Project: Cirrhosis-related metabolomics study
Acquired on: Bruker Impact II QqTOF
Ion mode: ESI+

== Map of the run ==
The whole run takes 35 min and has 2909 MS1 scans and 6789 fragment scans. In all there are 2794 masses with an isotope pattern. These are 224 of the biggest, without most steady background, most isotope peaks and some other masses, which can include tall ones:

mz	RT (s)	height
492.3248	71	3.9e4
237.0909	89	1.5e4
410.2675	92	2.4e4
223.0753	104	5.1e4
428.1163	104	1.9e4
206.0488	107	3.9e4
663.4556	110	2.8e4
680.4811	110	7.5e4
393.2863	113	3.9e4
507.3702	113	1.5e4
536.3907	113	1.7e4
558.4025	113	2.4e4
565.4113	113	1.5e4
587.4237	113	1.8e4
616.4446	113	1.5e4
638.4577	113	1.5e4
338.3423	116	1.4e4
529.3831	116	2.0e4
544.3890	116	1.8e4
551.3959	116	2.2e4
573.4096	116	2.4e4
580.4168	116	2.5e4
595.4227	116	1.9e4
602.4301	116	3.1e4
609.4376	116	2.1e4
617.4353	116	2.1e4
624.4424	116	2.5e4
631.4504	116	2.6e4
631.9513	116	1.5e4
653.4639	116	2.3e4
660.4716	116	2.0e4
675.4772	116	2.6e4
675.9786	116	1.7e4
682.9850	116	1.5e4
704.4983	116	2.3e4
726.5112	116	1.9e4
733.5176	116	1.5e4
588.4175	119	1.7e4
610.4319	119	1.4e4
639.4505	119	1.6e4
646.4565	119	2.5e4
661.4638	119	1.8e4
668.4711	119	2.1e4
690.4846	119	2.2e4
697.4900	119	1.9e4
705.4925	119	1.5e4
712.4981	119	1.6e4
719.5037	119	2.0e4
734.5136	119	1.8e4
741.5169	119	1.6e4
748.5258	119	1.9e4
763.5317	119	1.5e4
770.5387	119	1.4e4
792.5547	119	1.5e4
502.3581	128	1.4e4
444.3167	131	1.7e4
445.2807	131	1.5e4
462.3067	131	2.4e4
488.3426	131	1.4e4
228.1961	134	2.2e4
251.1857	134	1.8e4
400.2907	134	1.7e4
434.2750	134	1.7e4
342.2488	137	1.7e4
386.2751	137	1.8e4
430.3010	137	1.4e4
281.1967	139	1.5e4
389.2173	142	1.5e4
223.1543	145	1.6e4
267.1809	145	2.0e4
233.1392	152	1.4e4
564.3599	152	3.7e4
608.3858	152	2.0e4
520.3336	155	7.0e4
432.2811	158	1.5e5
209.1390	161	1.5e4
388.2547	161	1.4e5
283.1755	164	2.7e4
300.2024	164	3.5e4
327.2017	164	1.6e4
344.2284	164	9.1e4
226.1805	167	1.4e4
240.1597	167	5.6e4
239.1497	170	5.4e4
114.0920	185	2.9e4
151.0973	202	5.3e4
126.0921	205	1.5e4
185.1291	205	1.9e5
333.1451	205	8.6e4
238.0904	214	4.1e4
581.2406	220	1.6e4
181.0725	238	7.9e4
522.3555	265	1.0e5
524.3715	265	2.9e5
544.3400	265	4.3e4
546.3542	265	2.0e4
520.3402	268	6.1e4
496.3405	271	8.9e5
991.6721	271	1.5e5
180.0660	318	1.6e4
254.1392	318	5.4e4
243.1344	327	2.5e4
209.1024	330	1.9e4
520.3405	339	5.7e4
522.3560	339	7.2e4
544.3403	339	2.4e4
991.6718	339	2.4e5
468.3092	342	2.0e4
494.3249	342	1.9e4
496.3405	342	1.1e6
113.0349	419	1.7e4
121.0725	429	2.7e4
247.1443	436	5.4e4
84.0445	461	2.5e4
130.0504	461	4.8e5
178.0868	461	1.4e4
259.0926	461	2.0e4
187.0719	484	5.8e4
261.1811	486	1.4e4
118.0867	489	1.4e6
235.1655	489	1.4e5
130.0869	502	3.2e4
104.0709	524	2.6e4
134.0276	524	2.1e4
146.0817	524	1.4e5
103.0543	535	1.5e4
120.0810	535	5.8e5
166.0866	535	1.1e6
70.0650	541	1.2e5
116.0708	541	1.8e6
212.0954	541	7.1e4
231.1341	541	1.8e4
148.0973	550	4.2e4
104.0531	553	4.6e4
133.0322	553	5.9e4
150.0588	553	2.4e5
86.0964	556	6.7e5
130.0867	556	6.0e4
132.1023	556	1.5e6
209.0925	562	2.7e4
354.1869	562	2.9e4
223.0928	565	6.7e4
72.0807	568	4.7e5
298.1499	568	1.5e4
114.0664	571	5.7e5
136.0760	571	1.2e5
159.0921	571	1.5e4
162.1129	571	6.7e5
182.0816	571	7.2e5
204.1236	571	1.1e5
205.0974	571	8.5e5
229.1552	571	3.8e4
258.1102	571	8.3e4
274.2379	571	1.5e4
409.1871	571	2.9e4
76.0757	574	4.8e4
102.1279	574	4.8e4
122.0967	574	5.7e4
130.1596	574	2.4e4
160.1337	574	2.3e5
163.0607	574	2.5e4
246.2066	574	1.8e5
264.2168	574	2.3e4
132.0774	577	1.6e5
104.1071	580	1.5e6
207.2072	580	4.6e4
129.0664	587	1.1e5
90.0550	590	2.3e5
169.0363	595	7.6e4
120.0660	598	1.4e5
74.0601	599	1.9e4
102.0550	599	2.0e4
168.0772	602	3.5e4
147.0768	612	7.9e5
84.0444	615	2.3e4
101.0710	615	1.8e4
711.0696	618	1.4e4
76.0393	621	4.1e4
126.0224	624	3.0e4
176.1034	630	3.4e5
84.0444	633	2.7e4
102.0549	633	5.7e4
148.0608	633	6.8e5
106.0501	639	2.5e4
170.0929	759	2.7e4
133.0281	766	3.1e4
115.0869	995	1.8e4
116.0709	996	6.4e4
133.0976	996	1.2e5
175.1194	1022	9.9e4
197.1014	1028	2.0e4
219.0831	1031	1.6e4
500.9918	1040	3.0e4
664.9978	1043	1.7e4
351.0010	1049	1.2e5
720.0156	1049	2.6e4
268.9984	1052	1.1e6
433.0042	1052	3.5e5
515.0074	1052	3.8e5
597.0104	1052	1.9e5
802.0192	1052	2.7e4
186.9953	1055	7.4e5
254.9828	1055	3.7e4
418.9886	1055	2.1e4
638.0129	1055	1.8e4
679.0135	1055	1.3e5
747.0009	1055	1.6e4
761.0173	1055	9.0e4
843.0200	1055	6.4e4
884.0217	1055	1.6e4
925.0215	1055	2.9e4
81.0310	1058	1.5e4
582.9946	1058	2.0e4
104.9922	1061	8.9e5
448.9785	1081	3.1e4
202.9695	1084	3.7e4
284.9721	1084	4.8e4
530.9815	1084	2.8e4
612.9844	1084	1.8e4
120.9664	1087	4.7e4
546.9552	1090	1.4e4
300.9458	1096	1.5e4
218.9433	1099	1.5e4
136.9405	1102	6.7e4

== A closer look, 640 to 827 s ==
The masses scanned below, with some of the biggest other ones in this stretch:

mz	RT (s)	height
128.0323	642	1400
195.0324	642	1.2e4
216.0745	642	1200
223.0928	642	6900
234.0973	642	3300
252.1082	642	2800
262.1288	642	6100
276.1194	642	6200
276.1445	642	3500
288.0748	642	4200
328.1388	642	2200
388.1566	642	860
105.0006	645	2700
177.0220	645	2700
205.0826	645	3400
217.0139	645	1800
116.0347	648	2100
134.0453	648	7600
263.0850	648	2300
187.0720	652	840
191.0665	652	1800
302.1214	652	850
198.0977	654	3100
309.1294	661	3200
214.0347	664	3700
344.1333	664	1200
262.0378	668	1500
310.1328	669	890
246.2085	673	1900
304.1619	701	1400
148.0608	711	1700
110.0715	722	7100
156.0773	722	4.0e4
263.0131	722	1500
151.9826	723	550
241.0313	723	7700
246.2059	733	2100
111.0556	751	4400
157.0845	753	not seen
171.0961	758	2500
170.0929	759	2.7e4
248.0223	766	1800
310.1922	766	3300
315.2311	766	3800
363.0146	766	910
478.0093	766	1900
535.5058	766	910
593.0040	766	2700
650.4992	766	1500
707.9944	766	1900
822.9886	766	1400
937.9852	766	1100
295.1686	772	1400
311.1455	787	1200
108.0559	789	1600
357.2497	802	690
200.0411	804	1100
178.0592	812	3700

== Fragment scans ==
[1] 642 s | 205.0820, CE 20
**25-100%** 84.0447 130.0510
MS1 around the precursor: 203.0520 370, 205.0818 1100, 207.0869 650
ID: The ion is C7H13N2O5+. Class: Carboxylic acids and derivatives.
Peak assignments: m/z 130.0510 C5H8NO3+ (C2H5NO2 lost); m/z 84.0447 C4H6NO+
Possible structures for C7H12N2O5 [M+H]+ (probability): glycyl-glutamate, NCC(=O)NC(CCC(=O)O)C(=O)O 0.22; Glutamylglycine, NC(CCC(=O)NCC(=O)O)C(=O)O 0.04; none of these 0.74

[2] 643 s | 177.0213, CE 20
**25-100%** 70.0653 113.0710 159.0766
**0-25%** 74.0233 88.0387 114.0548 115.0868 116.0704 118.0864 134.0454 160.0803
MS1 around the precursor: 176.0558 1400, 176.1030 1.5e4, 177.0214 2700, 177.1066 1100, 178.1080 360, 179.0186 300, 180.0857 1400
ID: Unassigned.

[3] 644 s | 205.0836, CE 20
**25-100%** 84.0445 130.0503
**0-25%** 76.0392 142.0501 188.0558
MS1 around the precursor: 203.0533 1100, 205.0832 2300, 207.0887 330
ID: [M+H]+, C7H12N2O5, OC(=O)CNC(=O)CCC(N)C(=O)O, Glutamylglycine [level 2]. Class: Organic acids and derivatives / Carboxylic acids and derivatives.
Peak assignments: m/z 188.0558 C7H10NO5+ (NH3 lost); m/z 142.0501 C6H8NO3+ (CH5NO2 lost); m/z 130.0503 C5H8NO3+ (C2H5NO2 lost); m/z 84.0445 C4H6NO+; m/z 76.0392 C2H6NO2+

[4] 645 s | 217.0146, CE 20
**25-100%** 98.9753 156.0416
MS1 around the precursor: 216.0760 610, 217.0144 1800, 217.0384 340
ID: C6H10NaO5S+; most likely C6H10O5S as [M+Na]+. No structure assigned. Another ion of the same compound would help confirm this.
Peak assignments: m/z 98.9753 H3O4S+

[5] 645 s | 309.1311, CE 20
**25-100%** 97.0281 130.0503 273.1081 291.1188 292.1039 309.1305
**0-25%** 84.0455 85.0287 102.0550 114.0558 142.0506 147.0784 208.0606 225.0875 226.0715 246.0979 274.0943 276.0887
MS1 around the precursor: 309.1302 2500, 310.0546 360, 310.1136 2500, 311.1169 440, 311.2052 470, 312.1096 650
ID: C11H21N2O8+; most likely C11H20N2O8 as [M+H]+. No structure assigned. Class: Carboxylic acids and derivatives.
Peak assignments: m/z 309.1305 C11H21N2O8+ (precursor); m/z 292.1039 C11H18NO8+ (NH3 lost); m/z 291.1188 C11H19N2O7+ (H2O lost); m/z 274.0943 C11H16NO7+ (H2O + NH3 lost); m/z 273.1081 C11H17N2O6+ (2 H2O lost); m/z 246.0979 C10H16NO6+ (CH5NO2 lost); m/z 226.0715 C10H12NO5+; m/z 225.0875 C10H13N2O4+; m/z 208.0606 C10H10NO4+; m/z 147.0784 C5H11N2O3+; m/z 142.0506 C6H8NO3+; m/z 130.0503 C5H8NO3+; m/z 114.0558 C5H8NO2+; m/z 102.0550 C4H8NO2+; m/z 97.0281 C5H5O2+; m/z 85.0287 C4H5O2+; m/z 84.0455 C4H6NO+
Possible structures for C11H20N2O8 [M+H]+ (probability): NC(=O)CCC(NCC(=O)C(O)C(O)C(O)CO)C(=O)O 0.42; none of these 0.58

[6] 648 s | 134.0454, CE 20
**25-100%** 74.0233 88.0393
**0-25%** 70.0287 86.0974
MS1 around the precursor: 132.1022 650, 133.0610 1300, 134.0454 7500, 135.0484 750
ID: Best structure, with high confidence: Aspartic acid, NC(CC(=O)O)C(=O)O (C4H7NO4, [M+H]+). Class: Carboxylic acids and derivatives.
Peak assignments: m/z 88.0393 C3H6NO2+ (CH2O2 lost); m/z 74.0233 C2H4NO2+ (C2H4O2 lost); m/z 70.0287 C3H4NO+ (CH2O2 + H2O lost)
Possible structures for C4H7NO4 [M+H]+ (probability): Aspartic acid, NC(CC(=O)O)C(=O)O 0.93; none of these 0.07

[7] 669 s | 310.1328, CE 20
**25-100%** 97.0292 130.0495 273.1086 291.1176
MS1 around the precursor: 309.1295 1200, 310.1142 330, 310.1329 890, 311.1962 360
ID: Tentative composition C11H21N2O8+. The selected precursor is its M+1 isotope peak.

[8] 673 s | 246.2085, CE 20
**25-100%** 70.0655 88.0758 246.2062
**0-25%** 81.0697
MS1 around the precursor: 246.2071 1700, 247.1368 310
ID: C13H28NO3+; most likely C13H27NO3 as [M+H]+. No structure assigned.
Peak assignments: m/z 246.2062 C13H28NO3+ (precursor); m/z 88.0758 C4H10NO+; m/z 81.0697 C6H9+; m/z 70.0655 C4H8N+

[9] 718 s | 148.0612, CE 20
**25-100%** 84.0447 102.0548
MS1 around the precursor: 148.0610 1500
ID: [M+H]+ of C5H9NO4, probably glutamic acid, NC(CCC(=O)O)C(=O)O. Class: Carboxylic acids and derivatives.
Peak assignments: m/z 102.0548 C4H8NO2+ (CH2O2 lost); m/z 84.0447 C4H6NO+ (CH2O2 + H2O lost)
Possible structures for C5H9NO4 [M+H]+ (probability): glutamic acid, NC(CCC(=O)O)C(=O)O 0.87; none of these 0.13

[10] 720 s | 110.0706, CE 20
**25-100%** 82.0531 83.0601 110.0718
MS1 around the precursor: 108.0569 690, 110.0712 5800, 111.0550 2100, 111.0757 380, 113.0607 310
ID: C5H8N3+; most likely C5H7N3 as [M+H]+. No structure assigned. This scan alone may not settle the call.
Peak assignments: m/z 110.0718 C5H8N3+ (precursor); m/z 83.0601 C4H7N2+ (HCN lost)

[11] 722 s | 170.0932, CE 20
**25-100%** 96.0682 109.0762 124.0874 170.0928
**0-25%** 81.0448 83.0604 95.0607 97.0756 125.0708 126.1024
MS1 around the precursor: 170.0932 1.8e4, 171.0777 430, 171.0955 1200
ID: [M+H]+ of C7H11N3O2; best candidate, uncertain: 3-methylhistidine, Cn1cncc1CC(N)C(=O)O. Class: Carboxylic acids and derivatives.
Peak assignments: m/z 170.0928 C7H12N3O2+ (precursor); m/z 126.1024 C6H12N3+ (CO2 lost); m/z 125.0708 C6H9N2O+ (CH3NO lost); m/z 124.0874 C6H10N3+ (CH2O2 lost); m/z 109.0762 C6H9N2+ (CH3NO2 lost); m/z 97.0756 C5H9N2+ (C2H3NO2 lost); m/z 95.0607 C5H7N2+ (C2H5NO2 lost); m/z 83.0604 C4H7N2+ (C3H5NO2 lost); m/z 81.0448 C4H5N2+ (C3H7NO2 lost)
Possible structures for C7H11N3O2 [M+H]+ (probability): 3-methylhistidine, Cn1cncc1CC(N)C(=O)O 0.59; 1-Methyl-L-histidine, Cn1cnc(CC(N)C(=O)O)c1 0.19; none of these 0.22

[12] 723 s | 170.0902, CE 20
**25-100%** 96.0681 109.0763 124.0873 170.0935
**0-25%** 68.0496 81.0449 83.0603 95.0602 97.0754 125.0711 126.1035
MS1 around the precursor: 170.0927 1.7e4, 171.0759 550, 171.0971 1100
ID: C7H12N3O2+; most likely C7H11N3O2 as [M+H]+. No structure assigned.
Peak assignments: m/z 170.0935 C7H12N3O2+ (precursor); m/z 126.1035 C6H12N3+ (CO2 lost); m/z 125.0711 C6H9N2O+ (CH3NO lost); m/z 124.0873 C6H10N3+ (CH2O2 lost); m/z 109.0763 C6H9N2+ (CH3NO2 lost); m/z 97.0754 C5H9N2+ (C2H3NO2 lost); m/z 95.0602 C5H7N2+ (C2H5NO2 lost); m/z 83.0603 C4H7N2+ (C3H5NO2 lost); m/z 81.0449 C4H5N2+ (C3H7NO2 lost); m/z 68.0496 C4H6N+
Possible structures for C7H11N3O2 [M+H]+ (probability): 1-Methyl-L-histidine, Cn1cnc(CC(N)C(=O)O)c1 0.30; 3-methylhistidine, Cn1cncc1CC(N)C(=O)O 0.12; none of these 0.58

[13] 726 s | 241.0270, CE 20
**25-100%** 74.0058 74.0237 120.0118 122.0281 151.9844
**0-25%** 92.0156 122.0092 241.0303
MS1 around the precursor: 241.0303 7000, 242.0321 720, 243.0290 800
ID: Low-mass fragments fit 74.0237 C2H4NO2+. Candidate ion formulas, none certain: C9H9N2O4S+, score 0.42.

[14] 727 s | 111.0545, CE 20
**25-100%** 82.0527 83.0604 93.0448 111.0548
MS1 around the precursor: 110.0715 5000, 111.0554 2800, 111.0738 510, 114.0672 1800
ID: [M+H]+ of C5H6N2O; best candidate, uncertain: Imidazole-4-acetaldehyde, O=CCc1c[nH]cn1. Class: Azoles.
Peak assignments: m/z 111.0548 C5H7N2O+ (precursor); m/z 93.0448 C5H5N2+ (H2O lost); m/z 83.0604 C4H7N2+ (CO lost)
Possible structures for C5H6N2O [M+H]+ (probability): Imidazole-4-acetaldehyde, O=CCc1c[nH]cn1 0.58; none of these 0.42

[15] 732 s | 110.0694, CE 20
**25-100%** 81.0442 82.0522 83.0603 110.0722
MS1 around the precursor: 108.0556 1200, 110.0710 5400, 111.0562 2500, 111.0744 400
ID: C5H8N3+; most likely C5H7N3 as [M+H]+. No structure assigned.
Peak assignments: m/z 110.0722 C5H8N3+ (precursor); m/z 83.0603 C4H7N2+ (HCN lost); m/z 81.0442 C4H5N2+ (CH3N lost)

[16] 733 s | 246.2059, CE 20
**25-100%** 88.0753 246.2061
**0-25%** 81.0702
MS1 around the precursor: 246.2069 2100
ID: The ion is C13H28NO3+. This scan alone may not settle the call.
Peak assignments: m/z 246.2061 C13H28NO3+ (precursor); m/z 88.0753 C4H10NO+; m/z 81.0702 C6H9+

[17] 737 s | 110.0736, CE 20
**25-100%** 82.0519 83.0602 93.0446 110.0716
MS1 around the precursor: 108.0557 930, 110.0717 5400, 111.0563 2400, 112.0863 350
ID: C5H8N3+; most likely C5H7N3 as [M+H]+. No structure assigned.
Peak assignments: m/z 110.0716 C5H8N3+ (precursor); m/z 93.0446 C5H5N2+ (NH3 lost); m/z 83.0602 C4H7N2+ (HCN lost)

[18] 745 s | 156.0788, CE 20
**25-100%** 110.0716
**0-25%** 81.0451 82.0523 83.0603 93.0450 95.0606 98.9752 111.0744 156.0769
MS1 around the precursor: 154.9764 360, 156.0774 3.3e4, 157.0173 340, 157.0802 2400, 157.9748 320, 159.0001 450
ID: [M+H]+ of C6H9N3O2; a weak lead is histidine, NC(Cc1c[nH]cn1)C(=O)O or something close to it. Class: Carboxylic acids and derivatives.
Peak assignments: m/z 156.0769 C6H10N3O2+ (precursor); m/z 110.0716 C5H8N3+ (CH2O2 lost); m/z 95.0606 C5H7N2+ (CH3NO2 lost); m/z 93.0450 C5H5N2+ (CH5NO2 lost); m/z 83.0603 C4H7N2+ (C2H3NO2 lost)
Possible structures for C6H9N3O2 [M+H]+ (probability): histidine, NC(Cc1c[nH]cn1)C(=O)O 0.30; 3-Imidazolyl-alanine, NC(Cc1ncc[nH]1)C(=O)O 0.04; none of these 0.66

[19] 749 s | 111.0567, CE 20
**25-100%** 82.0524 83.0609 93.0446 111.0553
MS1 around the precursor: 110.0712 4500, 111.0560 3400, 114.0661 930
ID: [M+H]+ of C5H6N2O; best candidate, uncertain: Imidazole-4-acetaldehyde, O=CCc1c[nH]cn1. Class: Azoles.
Peak assignments: m/z 111.0553 C5H7N2O+ (precursor); m/z 93.0446 C5H5N2+ (H2O lost); m/z 83.0609 C4H7N2+ (CO lost)
Possible structures for C5H6N2O [M+H]+ (probability): Imidazole-4-acetaldehyde, O=CCc1c[nH]cn1 0.58; none of these 0.42

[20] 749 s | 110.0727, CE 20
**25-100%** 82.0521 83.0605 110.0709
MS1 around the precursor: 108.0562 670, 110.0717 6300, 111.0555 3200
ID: Comes out with scan 18, which has this ion among its fragments, so it may be a piece broken off in the ion source. Going by this scan only: Tentative composition C5H8N3+. Possibly formed in the source.
Peak assignments: m/z 110.0709 C5H8N3+ (precursor); m/z 83.0605 C4H7N2+ (HCN lost)

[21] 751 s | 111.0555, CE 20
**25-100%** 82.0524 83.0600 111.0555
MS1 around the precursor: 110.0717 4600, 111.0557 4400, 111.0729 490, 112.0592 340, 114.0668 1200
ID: [M+H]+ of C5H6N2O, probably Imidazole-4-acetaldehyde, O=CCc1c[nH]cn1. Class: Azoles.
Peak assignments: m/z 111.0555 C5H7N2O+ (precursor); m/z 83.0600 C4H7N2+ (CO lost)
Possible structures for C5H6N2O [M+H]+ (probability): Imidazole-4-acetaldehyde, O=CCc1c[nH]cn1 0.82; none of these 0.18

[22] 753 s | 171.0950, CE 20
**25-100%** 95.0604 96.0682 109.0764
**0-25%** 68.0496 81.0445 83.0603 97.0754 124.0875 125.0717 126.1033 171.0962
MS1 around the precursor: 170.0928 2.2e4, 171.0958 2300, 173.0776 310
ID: [M+H]+ of C7H11N3O2; best candidate, uncertain: 3-methylhistidine, Cn1cncc1CC(N)C(=O)O. Class: Carboxylic acids and derivatives. The selected precursor is its M+1 isotope peak.

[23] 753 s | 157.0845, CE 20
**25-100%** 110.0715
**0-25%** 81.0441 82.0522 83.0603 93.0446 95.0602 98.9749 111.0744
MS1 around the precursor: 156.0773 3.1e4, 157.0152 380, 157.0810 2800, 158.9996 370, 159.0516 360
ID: Candidate ion formulas, none certain: C8H13O3+, score 0.12.

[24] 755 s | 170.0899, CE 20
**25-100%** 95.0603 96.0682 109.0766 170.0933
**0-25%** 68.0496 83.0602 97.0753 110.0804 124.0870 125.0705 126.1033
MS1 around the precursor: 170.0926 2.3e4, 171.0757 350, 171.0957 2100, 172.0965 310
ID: C7H12N3O2+; most likely C7H11N3O2 as [M+H]+. No structure assigned.
Peak assignments: m/z 170.0933 C7H12N3O2+ (precursor); m/z 126.1033 C6H12N3+ (CO2 lost); m/z 125.0705 C6H9N2O+ (CH3NO lost); m/z 124.0870 C6H10N3+ (CH2O2 lost); m/z 109.0766 C6H9N2+ (CH3NO2 lost); m/z 97.0753 C5H9N2+ (C2H3NO2 lost); m/z 95.0603 C5H7N2+ (C2H5NO2 lost); m/z 83.0602 C4H7N2+ (C3H5NO2 lost); m/z 68.0496 C4H6N+
Possible structures for C7H11N3O2 [M+H]+ (probability): 1-Methyl-L-histidine, Cn1cnc(CC(N)C(=O)O)c1 0.30; 3-methylhistidine, Cn1cncc1CC(N)C(=O)O 0.12; none of these 0.58

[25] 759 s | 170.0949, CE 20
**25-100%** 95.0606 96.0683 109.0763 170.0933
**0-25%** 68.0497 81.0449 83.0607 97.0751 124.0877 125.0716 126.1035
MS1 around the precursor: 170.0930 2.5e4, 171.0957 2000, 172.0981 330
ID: C7H12N3O2+; most likely C7H11N3O2 as [M+H]+. No structure assigned. Class: Carboxylic acids and derivatives.
Peak assignments: m/z 170.0933 C7H12N3O2+ (precursor); m/z 126.1035 C6H12N3+ (CO2 lost); m/z 125.0716 C6H9N2O+ (CH3NO lost); m/z 124.0877 C6H10N3+ (CH2O2 lost); m/z 109.0763 C6H9N2+ (CH3NO2 lost); m/z 97.0751 C5H9N2+ (C2H3NO2 lost); m/z 95.0606 C5H7N2+ (C2H5NO2 lost); m/z 83.0607 C4H7N2+ (C3H5NO2 lost); m/z 68.0497 C4H6N+
Possible structures for C7H11N3O2 [M+H]+ (probability): 1-Methyl-L-histidine, Cn1cnc(CC(N)C(=O)O)c1 0.30; 3-methylhistidine, Cn1cncc1CC(N)C(=O)O 0.12; none of these 0.58

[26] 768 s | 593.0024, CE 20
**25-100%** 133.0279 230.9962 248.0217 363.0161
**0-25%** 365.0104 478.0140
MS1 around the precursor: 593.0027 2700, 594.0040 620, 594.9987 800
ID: Candidate ion formulas, none certain: C16H18O22P+, score 0.32.

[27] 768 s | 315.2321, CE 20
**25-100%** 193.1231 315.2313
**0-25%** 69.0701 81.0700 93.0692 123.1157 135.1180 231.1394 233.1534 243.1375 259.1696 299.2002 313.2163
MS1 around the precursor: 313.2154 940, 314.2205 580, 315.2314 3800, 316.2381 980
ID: C21H31O2+; most likely C21H30O2 as [M+H]+. No structure assigned.
Peak assignments: m/z 315.2313 C21H31O2+ (precursor); m/z 299.2002 C20H27O2+ (CH4 lost); m/z 259.1696 C17H23O2+ (C4H8 lost); m/z 243.1375 C16H19O2+ (C5H12 lost); m/z 233.1534 C15H21O2+ (C6H10 lost); m/z 231.1394 C15H19O2+ (C6H12 lost); m/z 193.1231 C12H17O2+; m/z 135.1180 C10H15+; m/z 123.1157 C9H15+; m/z 93.0692 C7H9+; m/z 81.0700 C6H9+; m/z 69.0701 C5H9+

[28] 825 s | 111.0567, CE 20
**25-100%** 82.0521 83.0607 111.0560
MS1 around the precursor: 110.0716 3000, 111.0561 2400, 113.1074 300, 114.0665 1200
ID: [M+H]+ of C5H6N2O, probably Imidazole-4-acetaldehyde, O=CCc1c[nH]cn1. Class: Azoles.
Peak assignments: m/z 111.0560 C5H7N2O+ (precursor); m/z 83.0607 C4H7N2+ (CO lost)
Possible structures for C5H6N2O [M+H]+ (probability): Imidazole-4-acetaldehyde, O=CCc1c[nH]cn1 0.74; none of these 0.26

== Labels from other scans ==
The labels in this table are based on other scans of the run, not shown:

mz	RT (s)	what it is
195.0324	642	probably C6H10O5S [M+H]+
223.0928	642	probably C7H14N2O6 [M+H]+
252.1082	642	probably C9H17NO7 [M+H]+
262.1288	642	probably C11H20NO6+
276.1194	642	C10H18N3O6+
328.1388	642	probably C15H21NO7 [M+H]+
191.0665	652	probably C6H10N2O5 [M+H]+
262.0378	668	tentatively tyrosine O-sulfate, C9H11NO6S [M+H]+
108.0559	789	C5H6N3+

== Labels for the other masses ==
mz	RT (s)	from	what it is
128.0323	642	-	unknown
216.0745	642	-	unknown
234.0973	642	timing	probably [M+H-H2O]+ of the molecule that gives 252.1082 (C9H17NO7)
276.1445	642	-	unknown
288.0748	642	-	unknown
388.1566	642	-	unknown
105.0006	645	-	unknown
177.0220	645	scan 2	unknown
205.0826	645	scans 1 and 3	putatively Glutamylglycine, C7H12N2O5 [M+H]+
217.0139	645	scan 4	probably C6H10O5S [M+Na]+
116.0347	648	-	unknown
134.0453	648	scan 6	Aspartic acid, C4H7NO4 [M+H]+
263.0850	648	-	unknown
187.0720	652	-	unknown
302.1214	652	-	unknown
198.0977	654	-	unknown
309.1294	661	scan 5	probably C11H20N2O8 [M+H]+
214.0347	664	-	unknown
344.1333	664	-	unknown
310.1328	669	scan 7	perhaps an isotope peak of C11H21N2O8+
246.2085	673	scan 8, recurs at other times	probably C13H27NO3 [M+H]+ (perhaps background, or a peak's tail)
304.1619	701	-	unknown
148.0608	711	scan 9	likely glutamic acid, C5H9NO4 [M+H]+
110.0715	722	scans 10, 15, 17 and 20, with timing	C5H8N3+, probably an in-source fragment of the molecule that gives 156.0773 (tentatively histidine or an isomer)
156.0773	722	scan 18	tentatively histidine or an isomer, C6H9N3O2 [M+H]+
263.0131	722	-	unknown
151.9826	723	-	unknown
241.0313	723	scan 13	unknown
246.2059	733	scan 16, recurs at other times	probably C13H28NO3+ (perhaps background, or a peak's tail)
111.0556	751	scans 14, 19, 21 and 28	likely Imidazole-4-acetaldehyde, C5H6N2O [M+H]+
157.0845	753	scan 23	unknown
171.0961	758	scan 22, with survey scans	probably an isotope peak of 170.0929
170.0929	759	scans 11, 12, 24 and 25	tentatively 3-methylhistidine, C7H11N3O2 [M+H]+
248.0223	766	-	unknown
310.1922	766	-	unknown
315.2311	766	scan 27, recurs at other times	probably C21H30O2 [M+H]+ (perhaps background, or a peak's tail)
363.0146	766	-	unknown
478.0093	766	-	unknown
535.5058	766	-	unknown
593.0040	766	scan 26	unknown
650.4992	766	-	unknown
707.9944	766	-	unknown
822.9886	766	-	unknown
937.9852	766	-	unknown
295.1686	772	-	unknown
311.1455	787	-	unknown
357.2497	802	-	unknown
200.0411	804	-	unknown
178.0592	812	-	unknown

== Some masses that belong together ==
- At 642 s, 2 masses probably come from one molecule, C9H17NO7: 252.1082 [M+H]+ and 234.0973 [M+H-H2O]+.
- At 722 s, 2 masses probably come from one molecule, tentatively histidine or an isomer (C6H9N3O2): 156.0773 [M+H]+ and 110.0715 fragment.